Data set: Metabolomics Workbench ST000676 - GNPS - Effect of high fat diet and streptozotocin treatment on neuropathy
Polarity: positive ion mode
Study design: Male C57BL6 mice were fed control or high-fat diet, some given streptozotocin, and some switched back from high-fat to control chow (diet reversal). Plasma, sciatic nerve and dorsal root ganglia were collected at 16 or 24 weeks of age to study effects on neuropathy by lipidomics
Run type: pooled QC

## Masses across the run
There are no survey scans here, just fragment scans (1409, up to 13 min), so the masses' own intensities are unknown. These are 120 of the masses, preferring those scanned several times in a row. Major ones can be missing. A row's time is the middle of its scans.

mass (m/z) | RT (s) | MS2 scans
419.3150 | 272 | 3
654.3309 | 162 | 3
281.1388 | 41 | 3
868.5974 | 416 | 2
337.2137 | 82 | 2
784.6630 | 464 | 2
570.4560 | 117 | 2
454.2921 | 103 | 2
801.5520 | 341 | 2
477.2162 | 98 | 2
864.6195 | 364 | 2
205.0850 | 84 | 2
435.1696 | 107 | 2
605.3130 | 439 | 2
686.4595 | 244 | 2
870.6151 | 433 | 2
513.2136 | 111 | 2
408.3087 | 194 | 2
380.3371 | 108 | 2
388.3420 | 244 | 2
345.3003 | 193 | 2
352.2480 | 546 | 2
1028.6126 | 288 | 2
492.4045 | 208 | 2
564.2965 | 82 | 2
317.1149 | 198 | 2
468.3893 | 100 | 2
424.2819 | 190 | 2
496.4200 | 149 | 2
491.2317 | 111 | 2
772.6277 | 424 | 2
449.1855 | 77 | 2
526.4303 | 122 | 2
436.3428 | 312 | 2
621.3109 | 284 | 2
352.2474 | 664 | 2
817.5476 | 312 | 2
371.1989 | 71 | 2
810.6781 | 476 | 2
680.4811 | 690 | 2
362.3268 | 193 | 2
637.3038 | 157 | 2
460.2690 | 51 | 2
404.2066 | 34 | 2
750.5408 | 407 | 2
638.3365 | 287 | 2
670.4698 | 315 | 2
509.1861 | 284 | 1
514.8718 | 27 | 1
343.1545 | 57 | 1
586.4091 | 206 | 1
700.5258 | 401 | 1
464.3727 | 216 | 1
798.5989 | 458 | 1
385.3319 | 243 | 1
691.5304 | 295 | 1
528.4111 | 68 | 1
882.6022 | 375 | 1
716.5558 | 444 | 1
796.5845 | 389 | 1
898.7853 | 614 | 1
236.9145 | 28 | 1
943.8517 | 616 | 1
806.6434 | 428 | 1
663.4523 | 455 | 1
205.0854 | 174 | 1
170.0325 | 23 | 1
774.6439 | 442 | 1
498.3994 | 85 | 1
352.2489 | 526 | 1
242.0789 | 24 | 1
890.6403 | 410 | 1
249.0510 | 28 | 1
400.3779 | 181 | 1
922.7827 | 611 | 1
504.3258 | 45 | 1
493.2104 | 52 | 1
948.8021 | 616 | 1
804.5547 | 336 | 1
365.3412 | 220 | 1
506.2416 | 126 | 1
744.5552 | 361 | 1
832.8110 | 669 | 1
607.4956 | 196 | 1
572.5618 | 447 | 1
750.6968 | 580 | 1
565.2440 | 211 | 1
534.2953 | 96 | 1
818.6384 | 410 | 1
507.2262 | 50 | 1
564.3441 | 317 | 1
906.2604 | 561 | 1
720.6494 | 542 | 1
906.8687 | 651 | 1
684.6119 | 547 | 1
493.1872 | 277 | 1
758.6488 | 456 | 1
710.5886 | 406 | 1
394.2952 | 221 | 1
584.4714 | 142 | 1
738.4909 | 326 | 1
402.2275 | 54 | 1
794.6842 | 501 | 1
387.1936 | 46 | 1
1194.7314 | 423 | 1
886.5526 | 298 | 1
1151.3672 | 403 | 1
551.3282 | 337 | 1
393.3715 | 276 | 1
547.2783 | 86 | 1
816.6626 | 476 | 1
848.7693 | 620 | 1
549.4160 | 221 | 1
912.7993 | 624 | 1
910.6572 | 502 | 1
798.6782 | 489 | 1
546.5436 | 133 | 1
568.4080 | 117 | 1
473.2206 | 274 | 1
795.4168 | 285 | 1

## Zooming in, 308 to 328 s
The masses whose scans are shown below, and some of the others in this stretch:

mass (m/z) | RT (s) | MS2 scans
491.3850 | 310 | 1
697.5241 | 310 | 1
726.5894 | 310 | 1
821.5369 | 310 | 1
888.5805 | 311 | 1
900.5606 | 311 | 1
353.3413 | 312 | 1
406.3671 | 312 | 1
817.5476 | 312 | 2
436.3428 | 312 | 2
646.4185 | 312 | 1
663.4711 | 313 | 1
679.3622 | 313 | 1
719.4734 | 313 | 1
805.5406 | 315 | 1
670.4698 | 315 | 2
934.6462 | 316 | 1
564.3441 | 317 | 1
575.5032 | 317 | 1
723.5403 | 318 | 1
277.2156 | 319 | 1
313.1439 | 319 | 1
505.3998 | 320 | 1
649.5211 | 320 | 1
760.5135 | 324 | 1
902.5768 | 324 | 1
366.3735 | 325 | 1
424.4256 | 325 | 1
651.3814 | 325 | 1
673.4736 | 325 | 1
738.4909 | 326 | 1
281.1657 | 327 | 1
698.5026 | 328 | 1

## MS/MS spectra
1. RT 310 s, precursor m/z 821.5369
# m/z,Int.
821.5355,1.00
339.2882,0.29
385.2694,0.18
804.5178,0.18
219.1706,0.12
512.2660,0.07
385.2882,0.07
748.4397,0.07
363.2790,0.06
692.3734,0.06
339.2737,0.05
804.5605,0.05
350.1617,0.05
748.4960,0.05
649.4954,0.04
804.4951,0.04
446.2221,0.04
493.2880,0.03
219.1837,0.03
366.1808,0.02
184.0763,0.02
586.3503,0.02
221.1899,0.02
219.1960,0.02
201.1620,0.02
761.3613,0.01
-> Tentative composition C46H78O10P+.
Peak assignments:
219.1960 C12H27O3+
221.1899 C15H25O+
339.2882 C21H39O3+
350.1617 C19H27O4P+•
385.2694 C18H42O6P+
649.4954 C39H70O5P+
821.5355 C46H78O10P+ (precursor)

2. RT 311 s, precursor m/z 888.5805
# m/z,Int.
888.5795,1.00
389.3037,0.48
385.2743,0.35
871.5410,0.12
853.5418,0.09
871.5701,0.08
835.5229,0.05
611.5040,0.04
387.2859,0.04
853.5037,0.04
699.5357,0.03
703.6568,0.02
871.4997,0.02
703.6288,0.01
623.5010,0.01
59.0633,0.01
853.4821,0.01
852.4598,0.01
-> Tentative composition C50H83NO10P+.
Peak assignments:
385.2743 C25H37O3+
389.3037 C25H41O3+
835.5229 C50H76O8P+ loss of 2 H2O + NH3
853.5418 C50H78O9P+ loss of H2O + NH3
871.5701 C50H82NO9P+•
888.5795 C50H83NO10P+ (precursor)

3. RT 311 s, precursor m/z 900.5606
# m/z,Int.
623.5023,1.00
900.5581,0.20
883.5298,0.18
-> Likely formula C47H79O13P ([M+NH4]+, ion C47H83NO13P+). Class: Glycerophospholipids.
Peak assignments:
883.5298 C47H80O13P+ loss of NH3
900.5581 C47H83NO13P+ (precursor)

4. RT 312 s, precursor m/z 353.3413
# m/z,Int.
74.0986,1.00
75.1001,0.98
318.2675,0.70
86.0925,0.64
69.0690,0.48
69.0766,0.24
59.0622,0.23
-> Composition C23H45O2+; not identified further. A better scan would help confirm this.

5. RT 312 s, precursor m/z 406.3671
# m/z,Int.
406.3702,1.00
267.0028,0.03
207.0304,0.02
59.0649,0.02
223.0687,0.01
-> Composition C26H48NO2+; not identified further. A better scan would help confirm this.

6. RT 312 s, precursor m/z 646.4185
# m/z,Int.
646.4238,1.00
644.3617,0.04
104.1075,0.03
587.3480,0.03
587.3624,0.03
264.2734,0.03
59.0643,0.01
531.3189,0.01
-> Tentative composition C32H66KNO7P+. Another ion of the same compound would help confirm this.

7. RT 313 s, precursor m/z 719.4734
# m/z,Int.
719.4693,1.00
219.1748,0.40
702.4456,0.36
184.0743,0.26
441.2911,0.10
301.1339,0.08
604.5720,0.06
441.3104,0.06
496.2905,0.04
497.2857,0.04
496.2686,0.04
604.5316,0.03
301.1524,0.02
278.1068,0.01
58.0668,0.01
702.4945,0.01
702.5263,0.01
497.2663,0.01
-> Mass differences fit NH3 to 702.4456. Tentative formulas, best first: C42H63N4O6+, score 0.27.

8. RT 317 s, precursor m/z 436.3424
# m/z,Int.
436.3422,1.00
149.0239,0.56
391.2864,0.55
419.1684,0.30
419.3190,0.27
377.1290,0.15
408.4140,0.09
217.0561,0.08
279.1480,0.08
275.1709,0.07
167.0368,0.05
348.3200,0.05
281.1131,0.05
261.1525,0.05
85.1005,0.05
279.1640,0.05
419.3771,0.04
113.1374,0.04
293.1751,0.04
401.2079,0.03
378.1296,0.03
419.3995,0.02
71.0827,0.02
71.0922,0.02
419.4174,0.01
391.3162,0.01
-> [M+NH4]+ of C26H42O4; a weak lead is Diisononyl phthalate, CC(C)CCCCCCOC(=O)c1ccccc1C(=O)OCCCCCCC(C)C or something close to it. Class: Benzene and substituted derivatives. A better scan would help confirm this.
Chance of each structure for C26H42O4 [M+NH4]+:
Diisononyl phthalate, CC(C)CCCCCCOC(=O)c1ccccc1C(=O)OCCCCCCC(C)C 0.23
Dinonyl phthalate, CCCCCCCCCOC(=O)c1ccccc1C(=O)OCCCCCCCCC 0.05
Octyl decyl phthalate, CCCCCCCCCCOC(=O)c1ccccc1C(=O)OCCCCCCCC 0.05
bis(2-ethylheptyl) benzene-1,2-dicarboxylate, CCCCCC(CC)COC(=O)c1ccccc1C(=O)OCC(CC)CCCCC 0.03
2-octadecoxycarbonylbenzoic acid, CCCCCCCCCCCCCCCCCCOC(=O)c1ccccc1C(=O)O 0.03
not listed 0.61
Peak assignments:
85.1005 C6H13+
149.0239 C8H5O3+
293.1751 C17H25O4+
391.2864 C24H39O4+ loss of C2H7N
436.3422 C26H46NO4+ (precursor)

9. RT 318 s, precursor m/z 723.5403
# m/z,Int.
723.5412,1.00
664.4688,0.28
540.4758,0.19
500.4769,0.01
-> A weak lead: SM 34:2;O2, C39H77N2O6P, [M+Na]+.
Peak assignments:
664.4688 C36H68NNaO6P+ loss of C3H9N
723.5412 C39H77N2NaO6P+ (precursor)

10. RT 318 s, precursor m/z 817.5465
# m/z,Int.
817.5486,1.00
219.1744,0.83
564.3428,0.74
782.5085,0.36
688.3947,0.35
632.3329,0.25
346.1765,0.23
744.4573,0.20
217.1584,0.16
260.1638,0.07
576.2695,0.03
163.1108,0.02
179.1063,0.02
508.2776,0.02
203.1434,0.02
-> Likely formula C48H69N3O7 ([M+NH4]+, ion C48H73N4O7+). Class: Benzene and substituted derivatives.
Chance of each structure for C48H69N3O7 [M+NH4]+:
CC(C)(C)c1cc(Cn2c(=O)n(Cc3cc(C(C)(C)C)c(O)c(C(C)(C)C)c3)c(=O)n(C(O)c3cc(C(C)(C)C)c(O)c(C(C)(C)C)c3)c2=O)cc(C(C)(C)C)c1O (in silico) 0.12
CC(C)(C)c1cc(Cn2c(=O)n(Cc3cc(C(C)(C)C)c(O)c(C(C)(C)C)c3)c(=O)n(Cc3cc(C(C)(C)C)c(O)c(C(C)(C)CO)c3)c2=O)cc(C(C)(C)C)c1O (in silico) 0.04
not listed 0.84
Peak assignments:
217.1584 C15H21O+
219.1744 C15H23O+
260.1638 C16H22NO2+
346.1765 C18H24N3O4+
564.3428 C33H46N3O5+
632.3329 C36H46N3O7+
688.3947 C40H54N3O7+
744.4573 C44H62N3O7+ loss of C4H11N
782.5085 C48H68N3O6+ loss of H2O + NH3
817.5486 C48H73N4O7+ (precursor)

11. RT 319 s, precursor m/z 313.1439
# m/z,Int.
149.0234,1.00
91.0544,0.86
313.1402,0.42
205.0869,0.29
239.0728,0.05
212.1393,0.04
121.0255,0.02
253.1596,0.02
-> Likely Benzyl butyl phthalate, CCCCOC(=O)c1ccccc1C(=O)OCc1ccccc1 or a close isomer (C19H20O4, [M+H]+).
Peak assignments:
91.0544 C7H7+
149.0234 C8H5O3+
205.0869 C12H13O3+
313.1402 C19H21O4+ (precursor)

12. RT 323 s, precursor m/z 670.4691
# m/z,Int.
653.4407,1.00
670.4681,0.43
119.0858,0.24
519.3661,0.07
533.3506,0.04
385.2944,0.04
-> Likely formula C40H60O7 ([M+NH4]+, ion C40H64NO7+).
Peak assignments:
119.0858 C9H11+
519.3661 C31H51O6+
533.3506 C31H49O7+
653.4407 C40H61O7+ loss of NH3
670.4681 C40H64NO7+ (precursor)

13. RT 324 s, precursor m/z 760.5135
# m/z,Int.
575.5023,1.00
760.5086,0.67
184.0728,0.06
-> Composition C40H75NO10P+; not identified further. Class: Glycerophospholipids.
Peak assignments:
184.0728 C5H15NO4P+
575.5023 C37H67O4+
760.5086 C40H75NO10P+ (precursor)

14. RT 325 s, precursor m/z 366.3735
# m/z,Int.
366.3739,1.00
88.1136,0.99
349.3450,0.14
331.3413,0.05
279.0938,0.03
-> Composition C24H48NO+; not identified further. A better scan would help confirm this.

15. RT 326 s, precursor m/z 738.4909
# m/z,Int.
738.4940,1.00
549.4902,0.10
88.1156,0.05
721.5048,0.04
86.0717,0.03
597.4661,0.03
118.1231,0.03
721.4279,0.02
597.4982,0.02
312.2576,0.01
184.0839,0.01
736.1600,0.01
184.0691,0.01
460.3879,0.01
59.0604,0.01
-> Low-mass fragments fit 118.1231 C6H16NO+, 59.0604 C2H7N2+.

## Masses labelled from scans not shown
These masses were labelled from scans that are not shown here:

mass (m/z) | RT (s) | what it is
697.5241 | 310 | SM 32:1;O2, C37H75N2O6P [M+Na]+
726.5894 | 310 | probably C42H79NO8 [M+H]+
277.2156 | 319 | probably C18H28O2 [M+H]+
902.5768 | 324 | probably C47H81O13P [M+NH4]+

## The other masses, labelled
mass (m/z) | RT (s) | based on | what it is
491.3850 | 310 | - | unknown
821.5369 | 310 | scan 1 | tentatively C46H78O10P+
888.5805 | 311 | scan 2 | tentatively C50H83NO10P+
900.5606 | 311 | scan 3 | probably C47H79O13P [M+NH4]+
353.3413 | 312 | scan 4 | probably C23H45O2+
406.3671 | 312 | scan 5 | probably C26H48NO2+
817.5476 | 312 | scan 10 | probably C48H69N3O7 [M+NH4]+
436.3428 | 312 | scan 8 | tentatively Diisononyl phthalate or an isomer, C26H42O4 [M+NH4]+, usually a lab contaminant
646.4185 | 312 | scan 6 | tentatively C32H66KNO7P+
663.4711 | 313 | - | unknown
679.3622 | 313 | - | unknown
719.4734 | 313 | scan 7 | unknown
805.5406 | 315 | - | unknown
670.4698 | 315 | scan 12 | probably C40H60O7 [M+NH4]+
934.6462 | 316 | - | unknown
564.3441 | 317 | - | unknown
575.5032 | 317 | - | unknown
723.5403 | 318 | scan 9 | tentatively SM 34:2;O2, C39H77N2O6P [M+Na]+
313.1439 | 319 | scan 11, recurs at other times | likely Benzyl butyl phthalate or an isomer, C19H20O4 [M+H]+, usually a lab contaminant (perhaps background, or a peak's tail)
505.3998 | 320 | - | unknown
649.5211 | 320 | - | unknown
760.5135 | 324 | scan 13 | C40H75NO10P+
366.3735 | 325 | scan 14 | probably C24H48NO+
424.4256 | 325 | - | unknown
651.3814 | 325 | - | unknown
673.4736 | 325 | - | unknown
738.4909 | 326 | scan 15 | unknown
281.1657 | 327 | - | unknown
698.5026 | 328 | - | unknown